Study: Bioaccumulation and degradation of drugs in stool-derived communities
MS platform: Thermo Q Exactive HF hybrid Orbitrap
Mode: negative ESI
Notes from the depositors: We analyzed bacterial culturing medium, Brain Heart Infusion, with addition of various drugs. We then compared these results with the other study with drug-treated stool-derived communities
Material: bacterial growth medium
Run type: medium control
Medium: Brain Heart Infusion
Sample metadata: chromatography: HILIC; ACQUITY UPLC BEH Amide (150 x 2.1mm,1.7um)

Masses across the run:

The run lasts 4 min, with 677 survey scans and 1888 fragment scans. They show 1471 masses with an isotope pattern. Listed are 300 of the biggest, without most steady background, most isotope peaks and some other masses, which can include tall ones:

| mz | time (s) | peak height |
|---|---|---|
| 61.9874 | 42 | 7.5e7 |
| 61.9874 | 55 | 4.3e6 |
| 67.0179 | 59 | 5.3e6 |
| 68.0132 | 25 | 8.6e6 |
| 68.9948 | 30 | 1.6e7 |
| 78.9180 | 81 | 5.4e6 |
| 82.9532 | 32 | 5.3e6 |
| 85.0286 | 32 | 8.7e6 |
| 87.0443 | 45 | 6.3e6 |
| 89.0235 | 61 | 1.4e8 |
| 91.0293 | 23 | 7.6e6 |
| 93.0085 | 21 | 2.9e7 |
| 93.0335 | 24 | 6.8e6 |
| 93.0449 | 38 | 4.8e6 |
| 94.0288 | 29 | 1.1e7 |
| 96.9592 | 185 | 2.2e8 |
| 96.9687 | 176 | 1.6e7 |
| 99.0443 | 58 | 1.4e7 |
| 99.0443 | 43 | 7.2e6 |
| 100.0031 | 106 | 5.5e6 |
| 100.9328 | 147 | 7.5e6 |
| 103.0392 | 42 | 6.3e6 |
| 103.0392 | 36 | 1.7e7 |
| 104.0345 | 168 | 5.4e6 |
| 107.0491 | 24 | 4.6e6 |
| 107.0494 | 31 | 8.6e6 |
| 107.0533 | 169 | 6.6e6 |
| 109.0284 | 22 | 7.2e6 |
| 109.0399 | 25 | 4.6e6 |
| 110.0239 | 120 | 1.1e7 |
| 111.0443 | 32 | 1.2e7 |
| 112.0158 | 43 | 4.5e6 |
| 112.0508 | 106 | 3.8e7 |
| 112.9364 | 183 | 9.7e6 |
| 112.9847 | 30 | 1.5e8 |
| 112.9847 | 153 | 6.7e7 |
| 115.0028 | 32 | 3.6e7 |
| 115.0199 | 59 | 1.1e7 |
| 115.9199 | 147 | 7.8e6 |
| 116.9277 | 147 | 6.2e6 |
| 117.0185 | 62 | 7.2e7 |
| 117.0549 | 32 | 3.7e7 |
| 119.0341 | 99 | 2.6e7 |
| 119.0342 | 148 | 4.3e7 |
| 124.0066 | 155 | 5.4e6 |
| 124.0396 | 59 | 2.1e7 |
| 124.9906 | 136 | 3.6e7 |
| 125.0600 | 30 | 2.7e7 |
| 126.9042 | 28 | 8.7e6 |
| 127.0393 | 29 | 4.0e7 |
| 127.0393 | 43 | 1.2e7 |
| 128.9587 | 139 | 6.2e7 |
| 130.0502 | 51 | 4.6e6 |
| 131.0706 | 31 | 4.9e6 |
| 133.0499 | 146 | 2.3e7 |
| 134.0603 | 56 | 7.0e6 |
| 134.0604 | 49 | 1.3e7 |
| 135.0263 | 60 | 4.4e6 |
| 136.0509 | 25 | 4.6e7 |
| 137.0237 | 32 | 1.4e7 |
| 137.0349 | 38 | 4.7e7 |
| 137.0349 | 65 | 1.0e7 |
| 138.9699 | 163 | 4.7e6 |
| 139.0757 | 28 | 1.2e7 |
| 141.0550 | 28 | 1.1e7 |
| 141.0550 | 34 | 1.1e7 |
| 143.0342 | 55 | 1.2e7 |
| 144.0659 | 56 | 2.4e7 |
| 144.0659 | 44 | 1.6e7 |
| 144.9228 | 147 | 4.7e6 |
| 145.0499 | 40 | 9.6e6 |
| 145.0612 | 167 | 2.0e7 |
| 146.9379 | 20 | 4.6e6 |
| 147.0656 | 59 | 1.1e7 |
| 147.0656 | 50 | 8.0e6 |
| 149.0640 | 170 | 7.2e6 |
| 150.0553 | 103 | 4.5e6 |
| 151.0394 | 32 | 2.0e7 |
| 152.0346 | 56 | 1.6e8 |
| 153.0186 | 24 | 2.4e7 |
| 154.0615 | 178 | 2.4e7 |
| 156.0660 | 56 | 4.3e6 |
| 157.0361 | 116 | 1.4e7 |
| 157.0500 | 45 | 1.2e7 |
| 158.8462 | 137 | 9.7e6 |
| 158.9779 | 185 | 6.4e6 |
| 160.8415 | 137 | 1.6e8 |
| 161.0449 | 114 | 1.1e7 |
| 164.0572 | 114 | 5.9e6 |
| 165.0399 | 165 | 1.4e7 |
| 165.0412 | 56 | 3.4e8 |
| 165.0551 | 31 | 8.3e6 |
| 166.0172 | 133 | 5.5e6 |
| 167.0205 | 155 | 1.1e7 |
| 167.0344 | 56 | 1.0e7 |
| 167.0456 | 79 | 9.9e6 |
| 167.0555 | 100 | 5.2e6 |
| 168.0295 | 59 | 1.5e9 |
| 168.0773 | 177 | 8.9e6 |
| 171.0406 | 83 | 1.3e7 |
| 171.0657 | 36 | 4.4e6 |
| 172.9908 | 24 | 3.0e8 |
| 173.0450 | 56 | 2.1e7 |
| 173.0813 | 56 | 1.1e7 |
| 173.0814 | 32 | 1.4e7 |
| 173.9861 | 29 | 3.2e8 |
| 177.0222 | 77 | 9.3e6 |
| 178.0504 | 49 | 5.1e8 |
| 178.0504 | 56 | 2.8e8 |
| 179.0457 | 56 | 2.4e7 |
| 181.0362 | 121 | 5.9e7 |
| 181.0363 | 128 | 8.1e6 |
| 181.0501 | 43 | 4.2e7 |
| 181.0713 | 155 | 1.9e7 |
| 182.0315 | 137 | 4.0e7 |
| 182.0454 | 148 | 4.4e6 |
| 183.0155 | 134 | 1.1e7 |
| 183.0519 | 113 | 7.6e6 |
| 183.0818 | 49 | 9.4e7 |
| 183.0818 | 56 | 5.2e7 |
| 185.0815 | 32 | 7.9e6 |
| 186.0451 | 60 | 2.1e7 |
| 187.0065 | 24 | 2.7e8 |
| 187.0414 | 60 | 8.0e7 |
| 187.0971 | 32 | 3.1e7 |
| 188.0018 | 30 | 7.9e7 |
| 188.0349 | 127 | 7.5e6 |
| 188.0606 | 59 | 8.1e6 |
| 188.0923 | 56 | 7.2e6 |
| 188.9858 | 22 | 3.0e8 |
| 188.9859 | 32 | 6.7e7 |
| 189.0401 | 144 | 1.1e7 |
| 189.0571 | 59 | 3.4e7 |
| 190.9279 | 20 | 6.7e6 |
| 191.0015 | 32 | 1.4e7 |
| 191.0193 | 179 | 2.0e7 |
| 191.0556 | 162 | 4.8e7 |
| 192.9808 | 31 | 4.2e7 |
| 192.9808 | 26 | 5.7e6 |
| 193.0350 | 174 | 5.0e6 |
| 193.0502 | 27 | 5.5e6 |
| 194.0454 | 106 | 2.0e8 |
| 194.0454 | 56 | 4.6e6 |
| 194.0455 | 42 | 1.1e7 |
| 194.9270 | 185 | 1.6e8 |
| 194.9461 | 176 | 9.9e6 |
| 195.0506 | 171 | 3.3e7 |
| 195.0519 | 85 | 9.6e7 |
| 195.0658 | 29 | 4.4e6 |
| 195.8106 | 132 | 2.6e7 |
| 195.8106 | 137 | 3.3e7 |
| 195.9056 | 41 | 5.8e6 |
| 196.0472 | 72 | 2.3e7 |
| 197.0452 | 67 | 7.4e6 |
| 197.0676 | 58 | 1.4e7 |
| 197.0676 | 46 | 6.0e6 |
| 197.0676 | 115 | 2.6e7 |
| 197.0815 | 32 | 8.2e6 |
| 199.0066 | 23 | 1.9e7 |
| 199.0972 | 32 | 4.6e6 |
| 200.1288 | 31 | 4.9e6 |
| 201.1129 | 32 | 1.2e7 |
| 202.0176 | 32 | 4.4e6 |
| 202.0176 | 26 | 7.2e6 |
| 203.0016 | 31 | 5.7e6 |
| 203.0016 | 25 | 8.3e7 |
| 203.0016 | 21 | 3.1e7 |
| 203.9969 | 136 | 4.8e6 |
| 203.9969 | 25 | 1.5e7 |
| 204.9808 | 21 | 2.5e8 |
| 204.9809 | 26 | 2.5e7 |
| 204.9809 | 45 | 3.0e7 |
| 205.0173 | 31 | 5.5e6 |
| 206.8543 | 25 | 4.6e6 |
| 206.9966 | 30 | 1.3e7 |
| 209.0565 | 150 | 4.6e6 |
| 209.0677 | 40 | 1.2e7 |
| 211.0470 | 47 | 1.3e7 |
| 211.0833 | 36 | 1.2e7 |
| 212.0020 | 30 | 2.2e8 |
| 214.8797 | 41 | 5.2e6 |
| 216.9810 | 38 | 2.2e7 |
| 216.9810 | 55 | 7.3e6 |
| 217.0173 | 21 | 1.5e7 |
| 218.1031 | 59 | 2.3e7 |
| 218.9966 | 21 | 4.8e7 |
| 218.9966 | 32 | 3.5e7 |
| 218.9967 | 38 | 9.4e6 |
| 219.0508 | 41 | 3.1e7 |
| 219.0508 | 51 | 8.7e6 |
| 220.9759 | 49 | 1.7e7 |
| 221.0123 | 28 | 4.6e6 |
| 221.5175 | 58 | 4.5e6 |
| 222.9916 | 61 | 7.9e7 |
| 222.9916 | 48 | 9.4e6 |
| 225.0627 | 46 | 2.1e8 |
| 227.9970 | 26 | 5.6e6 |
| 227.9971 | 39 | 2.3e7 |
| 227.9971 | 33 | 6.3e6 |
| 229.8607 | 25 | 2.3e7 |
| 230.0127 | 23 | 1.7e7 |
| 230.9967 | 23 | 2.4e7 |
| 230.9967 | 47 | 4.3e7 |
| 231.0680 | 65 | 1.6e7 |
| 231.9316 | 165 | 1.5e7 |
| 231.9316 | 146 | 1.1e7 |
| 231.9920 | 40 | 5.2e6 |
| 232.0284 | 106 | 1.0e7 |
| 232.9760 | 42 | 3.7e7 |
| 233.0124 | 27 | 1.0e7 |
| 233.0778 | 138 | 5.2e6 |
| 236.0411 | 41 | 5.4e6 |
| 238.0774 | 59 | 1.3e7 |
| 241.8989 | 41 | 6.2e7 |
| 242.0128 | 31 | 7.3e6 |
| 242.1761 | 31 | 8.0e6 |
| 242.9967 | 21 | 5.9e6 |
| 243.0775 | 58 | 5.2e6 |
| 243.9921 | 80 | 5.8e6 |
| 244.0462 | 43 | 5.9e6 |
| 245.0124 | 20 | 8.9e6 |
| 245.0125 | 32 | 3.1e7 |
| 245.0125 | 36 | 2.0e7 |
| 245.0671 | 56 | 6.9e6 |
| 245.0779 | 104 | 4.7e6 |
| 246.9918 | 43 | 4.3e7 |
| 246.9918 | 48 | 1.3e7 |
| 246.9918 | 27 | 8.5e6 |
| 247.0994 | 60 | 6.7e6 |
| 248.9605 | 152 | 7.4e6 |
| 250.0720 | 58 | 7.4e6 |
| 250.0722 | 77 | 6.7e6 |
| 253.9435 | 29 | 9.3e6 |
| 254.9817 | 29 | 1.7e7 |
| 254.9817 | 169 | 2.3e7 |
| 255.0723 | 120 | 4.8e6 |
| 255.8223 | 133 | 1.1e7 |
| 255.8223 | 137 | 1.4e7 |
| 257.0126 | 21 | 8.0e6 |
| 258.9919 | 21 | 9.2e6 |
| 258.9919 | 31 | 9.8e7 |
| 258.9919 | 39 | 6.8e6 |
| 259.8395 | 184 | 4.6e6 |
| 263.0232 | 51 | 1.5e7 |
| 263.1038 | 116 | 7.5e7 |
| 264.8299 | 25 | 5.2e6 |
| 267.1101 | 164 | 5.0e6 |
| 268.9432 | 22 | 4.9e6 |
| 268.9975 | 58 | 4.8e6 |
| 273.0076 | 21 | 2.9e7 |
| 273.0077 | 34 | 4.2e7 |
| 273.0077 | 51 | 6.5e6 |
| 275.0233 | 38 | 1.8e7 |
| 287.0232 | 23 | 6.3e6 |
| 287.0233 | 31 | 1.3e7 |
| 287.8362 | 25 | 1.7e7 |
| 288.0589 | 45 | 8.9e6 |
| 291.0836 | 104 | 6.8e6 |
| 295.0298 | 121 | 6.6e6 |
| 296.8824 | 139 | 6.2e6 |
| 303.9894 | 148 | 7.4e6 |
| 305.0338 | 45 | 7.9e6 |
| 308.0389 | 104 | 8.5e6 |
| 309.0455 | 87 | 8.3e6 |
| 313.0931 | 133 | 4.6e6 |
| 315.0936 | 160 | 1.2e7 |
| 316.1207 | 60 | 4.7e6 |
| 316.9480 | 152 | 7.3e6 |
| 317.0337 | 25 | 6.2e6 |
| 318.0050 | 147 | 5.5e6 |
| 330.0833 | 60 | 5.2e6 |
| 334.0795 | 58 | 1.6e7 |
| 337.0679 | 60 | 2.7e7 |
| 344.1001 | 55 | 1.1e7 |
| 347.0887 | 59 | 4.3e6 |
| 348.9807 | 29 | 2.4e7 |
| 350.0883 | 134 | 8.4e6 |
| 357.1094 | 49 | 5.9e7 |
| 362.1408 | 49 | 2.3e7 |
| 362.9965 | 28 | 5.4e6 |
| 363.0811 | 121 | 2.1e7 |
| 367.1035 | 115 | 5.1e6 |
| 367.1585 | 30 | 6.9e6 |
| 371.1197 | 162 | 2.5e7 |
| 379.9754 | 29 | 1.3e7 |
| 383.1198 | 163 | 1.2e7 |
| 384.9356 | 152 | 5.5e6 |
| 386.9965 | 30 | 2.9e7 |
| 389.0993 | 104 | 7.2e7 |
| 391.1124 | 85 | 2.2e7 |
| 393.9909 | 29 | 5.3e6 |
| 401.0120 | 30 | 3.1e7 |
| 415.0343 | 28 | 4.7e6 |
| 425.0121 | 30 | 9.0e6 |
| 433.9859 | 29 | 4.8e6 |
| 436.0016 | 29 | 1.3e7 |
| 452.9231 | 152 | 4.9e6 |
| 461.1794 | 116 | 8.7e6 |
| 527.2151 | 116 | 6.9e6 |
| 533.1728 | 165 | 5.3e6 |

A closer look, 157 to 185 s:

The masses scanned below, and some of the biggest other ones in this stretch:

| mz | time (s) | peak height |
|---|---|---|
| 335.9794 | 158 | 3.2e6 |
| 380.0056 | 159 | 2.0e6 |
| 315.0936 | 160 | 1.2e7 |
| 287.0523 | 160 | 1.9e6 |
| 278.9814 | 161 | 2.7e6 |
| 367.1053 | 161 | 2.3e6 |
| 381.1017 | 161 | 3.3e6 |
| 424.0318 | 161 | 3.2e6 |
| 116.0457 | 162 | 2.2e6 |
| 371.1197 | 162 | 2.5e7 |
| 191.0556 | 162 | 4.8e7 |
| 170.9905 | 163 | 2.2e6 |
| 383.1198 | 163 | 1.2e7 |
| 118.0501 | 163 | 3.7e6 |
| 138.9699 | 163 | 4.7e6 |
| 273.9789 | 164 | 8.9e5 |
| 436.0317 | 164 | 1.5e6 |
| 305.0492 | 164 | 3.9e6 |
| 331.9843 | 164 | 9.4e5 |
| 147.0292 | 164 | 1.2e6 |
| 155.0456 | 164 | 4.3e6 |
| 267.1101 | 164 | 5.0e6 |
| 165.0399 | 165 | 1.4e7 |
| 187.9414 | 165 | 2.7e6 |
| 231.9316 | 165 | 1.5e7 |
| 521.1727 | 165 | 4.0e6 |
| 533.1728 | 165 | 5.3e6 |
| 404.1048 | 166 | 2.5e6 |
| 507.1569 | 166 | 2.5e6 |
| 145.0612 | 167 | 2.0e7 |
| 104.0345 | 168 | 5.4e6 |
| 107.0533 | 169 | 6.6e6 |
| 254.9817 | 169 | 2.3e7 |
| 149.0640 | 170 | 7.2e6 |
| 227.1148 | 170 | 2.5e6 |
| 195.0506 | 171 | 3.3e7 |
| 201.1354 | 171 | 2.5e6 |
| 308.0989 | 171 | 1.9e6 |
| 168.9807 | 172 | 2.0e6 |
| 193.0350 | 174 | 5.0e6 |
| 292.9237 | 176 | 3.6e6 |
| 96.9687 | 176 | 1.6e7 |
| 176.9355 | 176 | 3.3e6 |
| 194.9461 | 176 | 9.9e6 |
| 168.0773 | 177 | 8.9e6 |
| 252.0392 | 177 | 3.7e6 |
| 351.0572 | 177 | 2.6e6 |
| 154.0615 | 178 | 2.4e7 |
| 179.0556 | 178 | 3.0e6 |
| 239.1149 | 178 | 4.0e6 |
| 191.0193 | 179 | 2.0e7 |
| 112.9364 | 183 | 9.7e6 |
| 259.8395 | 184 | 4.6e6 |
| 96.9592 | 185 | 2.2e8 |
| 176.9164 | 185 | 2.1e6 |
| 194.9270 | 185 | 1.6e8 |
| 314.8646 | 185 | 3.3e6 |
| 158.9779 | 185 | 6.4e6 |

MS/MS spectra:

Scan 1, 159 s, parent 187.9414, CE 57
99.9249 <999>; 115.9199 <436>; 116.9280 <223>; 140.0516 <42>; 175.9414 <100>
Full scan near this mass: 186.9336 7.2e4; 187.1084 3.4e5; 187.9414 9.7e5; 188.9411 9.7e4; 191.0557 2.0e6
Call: Likely inorganic or metal-containing ion.

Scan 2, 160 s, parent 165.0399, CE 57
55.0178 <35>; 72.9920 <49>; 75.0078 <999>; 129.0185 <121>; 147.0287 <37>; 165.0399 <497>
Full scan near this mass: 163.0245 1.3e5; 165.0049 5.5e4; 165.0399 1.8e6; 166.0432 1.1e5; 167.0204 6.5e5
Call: Composition C5H9O6-; not identified further.
Assigned peaks: 72.9920 = C2HO3-; 75.0078 = C2H3O3-; 129.0185 = C5H5O4-; 165.0399 = C5H9O6- precursor

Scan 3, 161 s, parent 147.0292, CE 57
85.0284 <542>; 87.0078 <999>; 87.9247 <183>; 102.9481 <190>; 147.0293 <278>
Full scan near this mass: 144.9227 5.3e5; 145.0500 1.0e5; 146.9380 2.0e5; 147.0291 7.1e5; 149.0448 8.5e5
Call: Composition C5H7O5-; not identified further.
Assigned peaks: 85.0284 = C4H5O2-; 87.0078 = C3H3O3-; 147.0293 = C5H7O5- precursor

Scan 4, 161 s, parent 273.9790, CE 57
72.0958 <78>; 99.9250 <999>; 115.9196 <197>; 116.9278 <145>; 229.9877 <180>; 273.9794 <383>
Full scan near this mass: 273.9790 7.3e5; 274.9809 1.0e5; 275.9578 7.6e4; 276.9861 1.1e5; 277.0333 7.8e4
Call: Likely inorganic or metal-containing ion.

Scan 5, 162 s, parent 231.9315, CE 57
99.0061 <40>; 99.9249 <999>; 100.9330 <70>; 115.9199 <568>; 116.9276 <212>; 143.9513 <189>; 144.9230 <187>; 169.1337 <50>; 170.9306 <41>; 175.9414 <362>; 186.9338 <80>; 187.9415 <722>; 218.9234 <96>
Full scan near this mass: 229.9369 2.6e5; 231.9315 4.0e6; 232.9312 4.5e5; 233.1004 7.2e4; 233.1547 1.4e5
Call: Likely inorganic or metal-containing ion.

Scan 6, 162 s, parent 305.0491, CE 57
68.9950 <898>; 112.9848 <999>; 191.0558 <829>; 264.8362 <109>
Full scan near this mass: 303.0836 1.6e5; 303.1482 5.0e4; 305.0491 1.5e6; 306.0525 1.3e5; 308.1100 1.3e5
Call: Composition C9H12F3O8-; not identified further. Likely class: Organooxygen compounds. This ion alone may not settle the call.
Assigned peaks: 68.9950 = CF3-; 112.9848 = C2F3O2-; 191.0558 = C7H11O6-

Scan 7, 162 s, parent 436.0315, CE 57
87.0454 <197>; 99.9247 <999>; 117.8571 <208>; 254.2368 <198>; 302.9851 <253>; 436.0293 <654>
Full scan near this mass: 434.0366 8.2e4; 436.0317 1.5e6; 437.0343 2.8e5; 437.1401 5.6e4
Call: Likely inorganic or metal-containing ion.

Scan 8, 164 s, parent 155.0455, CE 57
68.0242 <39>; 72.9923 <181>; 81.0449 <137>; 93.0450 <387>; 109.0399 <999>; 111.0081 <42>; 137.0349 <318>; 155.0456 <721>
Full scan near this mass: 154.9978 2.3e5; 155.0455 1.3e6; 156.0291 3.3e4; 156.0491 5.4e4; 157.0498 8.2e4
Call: Composition C6H7N2O3-; not identified further. Likely class: Azoles.
Assigned peaks: 72.9923 = C2HO3-; 81.0449 = C4H5N2-; 93.0450 = C5H5N2-; 109.0399 = C5H5N2O-; 111.0081 = C5H3O3-; 137.0349 = C6H5N2O2-; 155.0456 = C6H7N2O3- precursor

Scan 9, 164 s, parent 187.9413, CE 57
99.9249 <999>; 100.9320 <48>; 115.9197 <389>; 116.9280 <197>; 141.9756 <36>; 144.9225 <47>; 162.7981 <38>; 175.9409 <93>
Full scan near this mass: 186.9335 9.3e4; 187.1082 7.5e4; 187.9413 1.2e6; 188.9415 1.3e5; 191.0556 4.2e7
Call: Likely inorganic or metal-containing ion.

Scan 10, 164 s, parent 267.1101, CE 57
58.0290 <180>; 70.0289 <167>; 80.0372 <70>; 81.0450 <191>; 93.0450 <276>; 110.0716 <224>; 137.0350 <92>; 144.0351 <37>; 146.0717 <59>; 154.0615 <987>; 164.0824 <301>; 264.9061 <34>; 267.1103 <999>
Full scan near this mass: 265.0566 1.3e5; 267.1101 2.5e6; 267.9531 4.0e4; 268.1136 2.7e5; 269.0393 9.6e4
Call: Putatively N-Acetyl-L-carnosine (C11H16N4O4, [M-H]-): CC(=O)NCCC(=O)NC(Cc1cnc[nH]1)C(=O)O.
Assigned peaks: 58.0290 = C2H4NO-; 70.0289 = C3H4NO-; 81.0450 = C4H5N2-; 93.0450 = C5H5N2-; 110.0716 = C5H8N3-; 137.0350 = C6H5N2O2-; 146.0717 = C8H8N3-; 154.0615 = C6H8N3O2-; 164.0824 = C8H10N3O-; 267.1103 = C11H15N4O4- precursor

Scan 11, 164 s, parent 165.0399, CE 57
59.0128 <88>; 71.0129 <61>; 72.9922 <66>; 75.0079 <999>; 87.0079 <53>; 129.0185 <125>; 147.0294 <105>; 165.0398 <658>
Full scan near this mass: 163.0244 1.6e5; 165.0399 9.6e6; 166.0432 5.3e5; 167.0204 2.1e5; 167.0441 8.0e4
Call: Composition C5H9O6-; not identified further.
Assigned peaks: 59.0128 = C2H3O2-; 71.0129 = C3H3O2-; 72.9922 = C2HO3-; 75.0079 = C2H3O3-; 87.0079 = C3H3O3-; 129.0185 = C5H5O4-; 147.0294 = C5H7O5-; 165.0398 = C5H9O6- precursor

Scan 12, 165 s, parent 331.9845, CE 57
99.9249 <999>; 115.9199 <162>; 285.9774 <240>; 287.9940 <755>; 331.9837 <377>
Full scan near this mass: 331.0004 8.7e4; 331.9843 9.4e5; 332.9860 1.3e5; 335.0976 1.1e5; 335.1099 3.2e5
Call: Likely inorganic or metal-containing ion.

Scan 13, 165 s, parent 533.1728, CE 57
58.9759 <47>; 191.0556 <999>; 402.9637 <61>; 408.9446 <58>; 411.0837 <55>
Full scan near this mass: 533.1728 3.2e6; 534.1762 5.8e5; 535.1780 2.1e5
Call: Best ion formula, uncertain: C19H33O17-.
Assigned peaks: 191.0556 = C7H11O6-

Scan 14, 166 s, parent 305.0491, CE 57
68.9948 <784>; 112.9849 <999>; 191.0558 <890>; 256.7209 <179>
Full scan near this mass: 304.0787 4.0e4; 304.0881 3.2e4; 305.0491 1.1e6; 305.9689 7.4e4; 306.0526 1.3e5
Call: Composition C9H12F3O8-; not identified further. This ion alone may not settle the call.
Assigned peaks: 68.9948 = CF3-; 112.9849 = C2F3O2-; 191.0558 = C7H11O6-

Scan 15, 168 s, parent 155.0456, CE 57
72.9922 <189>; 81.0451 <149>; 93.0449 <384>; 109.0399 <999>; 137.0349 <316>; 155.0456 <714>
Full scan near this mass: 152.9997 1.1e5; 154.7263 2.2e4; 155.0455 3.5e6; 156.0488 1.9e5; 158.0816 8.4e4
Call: Composition C6H7N2O3-; not identified further.
Assigned peaks: 72.9922 = C2HO3-; 81.0451 = C4H5N2-; 93.0449 = C5H5N2-; 109.0399 = C5H5N2O-; 137.0349 = C6H5N2O2-; 155.0456 = C6H7N2O3- precursor

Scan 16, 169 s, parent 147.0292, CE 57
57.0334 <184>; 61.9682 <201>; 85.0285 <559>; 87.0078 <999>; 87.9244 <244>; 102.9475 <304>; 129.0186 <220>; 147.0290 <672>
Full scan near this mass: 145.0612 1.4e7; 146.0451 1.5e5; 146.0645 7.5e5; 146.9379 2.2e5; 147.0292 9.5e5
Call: Comes out with scan 11, whose fragments include this mass, so it may be a piece formed before the scan. Going by this scan only: Composition C5H7O5-; not identified further.
Assigned peaks: 57.0334 = C3H5O-; 85.0285 = C4H5O2-; 87.0078 = C3H3O3-; 129.0186 = C5H5O4-; 147.0290 = C5H7O5- precursor

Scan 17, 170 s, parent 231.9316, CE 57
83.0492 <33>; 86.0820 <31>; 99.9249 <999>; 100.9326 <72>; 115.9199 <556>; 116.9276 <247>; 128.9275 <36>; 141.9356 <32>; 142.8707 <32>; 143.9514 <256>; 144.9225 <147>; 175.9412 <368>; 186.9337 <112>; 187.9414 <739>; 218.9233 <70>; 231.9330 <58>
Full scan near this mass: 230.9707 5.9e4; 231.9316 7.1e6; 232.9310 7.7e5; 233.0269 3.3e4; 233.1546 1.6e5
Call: Likely inorganic or metal-containing ion.

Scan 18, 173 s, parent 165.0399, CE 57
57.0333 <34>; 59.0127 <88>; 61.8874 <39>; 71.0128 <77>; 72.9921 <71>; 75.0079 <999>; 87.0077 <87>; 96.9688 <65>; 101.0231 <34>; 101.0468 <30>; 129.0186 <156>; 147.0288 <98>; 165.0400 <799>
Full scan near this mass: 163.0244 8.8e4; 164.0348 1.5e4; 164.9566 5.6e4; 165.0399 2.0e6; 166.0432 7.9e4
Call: Likely Xylonic acid, O=C(O)C(O)C(O)C(O)CO (C5H10O6, [M-H]-). Likely class: Organooxygen compounds.
Assigned peaks: 59.0127 = C2H3O2- acetate or sugar cross-ring ion; 71.0128 = C3H3O2-; 72.9921 = C2HO3-; 75.0079 = C2H3O3-; 87.0077 = C3H3O3-; 129.0186 = C5H5O4-; 147.0288 = C5H7O5-; 165.0400 = C5H9O6- precursor
Candidates for C5H10O6 [M-H]-, with the chance of each: Xylonic acid, O=C(O)C(O)C(O)C(O)CO: 0.77; something else: 0.23

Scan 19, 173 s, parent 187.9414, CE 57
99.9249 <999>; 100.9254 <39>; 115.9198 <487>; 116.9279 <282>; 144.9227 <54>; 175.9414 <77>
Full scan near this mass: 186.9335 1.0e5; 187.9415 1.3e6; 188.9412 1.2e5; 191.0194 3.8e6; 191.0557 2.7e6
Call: Likely inorganic or metal-containing ion.

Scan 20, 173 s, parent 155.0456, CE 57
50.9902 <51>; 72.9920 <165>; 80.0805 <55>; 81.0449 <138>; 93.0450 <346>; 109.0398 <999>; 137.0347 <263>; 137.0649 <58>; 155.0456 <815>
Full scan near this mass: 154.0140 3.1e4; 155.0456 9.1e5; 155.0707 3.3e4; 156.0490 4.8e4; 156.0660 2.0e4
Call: Composition C6H7N2O3-; not identified further.
Assigned peaks: 72.9920 = C2HO3-; 81.0449 = C4H5N2-; 93.0450 = C5H5N2-; 109.0398 = C5H5N2O-; 137.0347 = C6H5N2O2-; 155.0456 = C6H7N2O3- precursor

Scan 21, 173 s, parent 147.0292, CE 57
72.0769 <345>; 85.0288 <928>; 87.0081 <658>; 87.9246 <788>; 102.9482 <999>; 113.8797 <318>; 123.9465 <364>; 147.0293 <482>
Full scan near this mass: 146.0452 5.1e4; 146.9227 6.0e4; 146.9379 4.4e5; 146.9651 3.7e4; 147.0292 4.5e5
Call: Comes out with scan 18, and together they fit one molecule, C5H10O6, as [M-H]- there and [M-H-H2O]- here. So this ion is probably C5H7O5-.

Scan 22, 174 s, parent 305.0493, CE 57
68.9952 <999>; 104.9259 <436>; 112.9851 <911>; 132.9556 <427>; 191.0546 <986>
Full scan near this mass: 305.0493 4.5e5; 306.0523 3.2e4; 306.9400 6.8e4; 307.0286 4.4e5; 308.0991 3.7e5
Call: Composition C9H12F3O8-; not identified further. This ion alone may not settle the call.
Assigned peaks: 68.9952 = CF3-; 112.9851 = C2F3O2-; 191.0546 = C7H11O6-

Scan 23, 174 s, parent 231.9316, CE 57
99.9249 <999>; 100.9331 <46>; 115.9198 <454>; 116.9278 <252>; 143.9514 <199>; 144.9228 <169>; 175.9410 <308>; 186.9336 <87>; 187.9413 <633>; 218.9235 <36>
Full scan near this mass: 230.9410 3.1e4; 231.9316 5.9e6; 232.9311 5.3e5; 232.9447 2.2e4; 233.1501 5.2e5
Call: Likely inorganic or metal-containing ion.

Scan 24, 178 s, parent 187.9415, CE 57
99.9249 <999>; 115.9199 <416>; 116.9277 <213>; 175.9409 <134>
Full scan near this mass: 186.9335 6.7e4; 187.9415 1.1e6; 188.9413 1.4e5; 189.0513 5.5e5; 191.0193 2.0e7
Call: Likely inorganic or metal-containing ion.

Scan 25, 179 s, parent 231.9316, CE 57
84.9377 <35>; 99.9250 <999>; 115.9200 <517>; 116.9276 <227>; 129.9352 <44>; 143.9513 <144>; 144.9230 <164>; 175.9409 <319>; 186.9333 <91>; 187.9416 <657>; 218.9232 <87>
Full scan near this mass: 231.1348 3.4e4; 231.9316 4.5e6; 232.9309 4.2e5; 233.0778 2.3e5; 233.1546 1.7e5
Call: Likely inorganic or metal-containing ion.

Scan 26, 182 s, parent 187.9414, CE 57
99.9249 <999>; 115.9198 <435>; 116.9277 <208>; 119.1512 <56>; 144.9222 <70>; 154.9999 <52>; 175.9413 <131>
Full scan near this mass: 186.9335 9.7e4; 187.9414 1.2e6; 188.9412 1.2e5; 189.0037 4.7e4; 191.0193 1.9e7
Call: Likely inorganic or metal-containing ion.

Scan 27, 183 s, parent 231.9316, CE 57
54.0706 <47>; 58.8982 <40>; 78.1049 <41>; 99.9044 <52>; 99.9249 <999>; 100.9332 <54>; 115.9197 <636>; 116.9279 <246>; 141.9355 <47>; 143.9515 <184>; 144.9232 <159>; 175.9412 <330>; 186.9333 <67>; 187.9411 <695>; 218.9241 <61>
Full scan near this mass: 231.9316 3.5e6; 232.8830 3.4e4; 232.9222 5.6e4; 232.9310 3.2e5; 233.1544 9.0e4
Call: Likely inorganic or metal-containing ion.

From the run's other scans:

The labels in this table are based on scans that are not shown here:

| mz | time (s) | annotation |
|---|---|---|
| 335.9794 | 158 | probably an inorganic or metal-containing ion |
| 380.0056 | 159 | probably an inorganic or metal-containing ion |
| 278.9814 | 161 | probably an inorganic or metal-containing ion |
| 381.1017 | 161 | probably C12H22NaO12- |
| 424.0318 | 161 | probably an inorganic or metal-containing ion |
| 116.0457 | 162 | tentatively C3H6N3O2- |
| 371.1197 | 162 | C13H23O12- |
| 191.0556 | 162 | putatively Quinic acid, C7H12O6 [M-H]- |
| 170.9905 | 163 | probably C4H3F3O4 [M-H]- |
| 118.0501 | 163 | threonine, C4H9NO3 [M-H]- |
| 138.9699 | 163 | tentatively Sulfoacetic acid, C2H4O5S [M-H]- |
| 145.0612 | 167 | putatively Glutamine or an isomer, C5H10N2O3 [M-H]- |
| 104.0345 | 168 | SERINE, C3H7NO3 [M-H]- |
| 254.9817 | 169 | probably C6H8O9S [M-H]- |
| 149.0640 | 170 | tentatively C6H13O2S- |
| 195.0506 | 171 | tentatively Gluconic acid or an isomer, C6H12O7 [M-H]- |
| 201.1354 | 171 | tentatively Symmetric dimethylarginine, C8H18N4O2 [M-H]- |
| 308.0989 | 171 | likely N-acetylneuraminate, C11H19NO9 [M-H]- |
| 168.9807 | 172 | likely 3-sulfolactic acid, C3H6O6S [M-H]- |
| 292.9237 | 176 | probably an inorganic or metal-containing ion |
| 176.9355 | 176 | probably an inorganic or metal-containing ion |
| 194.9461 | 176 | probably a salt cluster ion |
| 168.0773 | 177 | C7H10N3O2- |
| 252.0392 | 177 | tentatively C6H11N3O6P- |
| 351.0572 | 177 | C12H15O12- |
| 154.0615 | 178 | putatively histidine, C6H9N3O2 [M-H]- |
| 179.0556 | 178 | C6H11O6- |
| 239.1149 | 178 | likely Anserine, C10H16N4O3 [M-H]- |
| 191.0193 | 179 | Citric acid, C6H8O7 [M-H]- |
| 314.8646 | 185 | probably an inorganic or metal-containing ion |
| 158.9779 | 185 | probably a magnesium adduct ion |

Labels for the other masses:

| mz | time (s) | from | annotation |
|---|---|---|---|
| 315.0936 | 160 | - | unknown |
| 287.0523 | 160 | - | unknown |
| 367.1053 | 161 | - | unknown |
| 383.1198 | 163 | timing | probably [2M-H]- of the molecule that gives 191.0556 (putatively Quinic acid) |
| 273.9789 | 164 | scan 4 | probably an inorganic or metal-containing ion |
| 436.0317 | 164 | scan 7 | probably an inorganic or metal-containing ion |
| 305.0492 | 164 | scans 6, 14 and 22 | probably C9H12F3O8- |
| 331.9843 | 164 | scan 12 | probably an inorganic or metal-containing ion |
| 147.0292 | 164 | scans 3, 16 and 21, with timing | probably [M-H-H2O]- of the molecule that gives 165.0399 (likely Xylonic acid) |
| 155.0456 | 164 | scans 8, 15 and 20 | C6H7N2O3- |
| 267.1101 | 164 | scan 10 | putatively N-Acetyl-L-carnosine, C11H16N4O4 [M-H]- |
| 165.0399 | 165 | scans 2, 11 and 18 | likely Xylonic acid, C5H10O6 [M-H]- |
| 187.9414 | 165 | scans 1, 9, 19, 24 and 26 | probably an inorganic or metal-containing ion |
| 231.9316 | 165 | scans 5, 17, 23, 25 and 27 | probably an inorganic or metal-containing ion |
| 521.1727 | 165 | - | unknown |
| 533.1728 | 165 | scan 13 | tentatively C19H33O17- |
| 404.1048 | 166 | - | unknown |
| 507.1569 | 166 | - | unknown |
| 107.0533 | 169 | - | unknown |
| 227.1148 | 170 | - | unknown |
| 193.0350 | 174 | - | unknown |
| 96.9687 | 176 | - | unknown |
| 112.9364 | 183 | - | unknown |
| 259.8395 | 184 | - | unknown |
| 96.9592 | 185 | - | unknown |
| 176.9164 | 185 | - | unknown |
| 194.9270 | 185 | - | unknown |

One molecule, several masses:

- At 162 s, 2 masses probably come from one molecule, putatively Quinic acid (C7H12O6): 191.0556 [M-H]- and 383.1198 [2M-H]-.
- At 165 s, 2 masses probably come from one molecule, likely Xylonic acid (C5H10O6): 165.0399 [M-H]- and 147.0292 [M-H-H2O]-.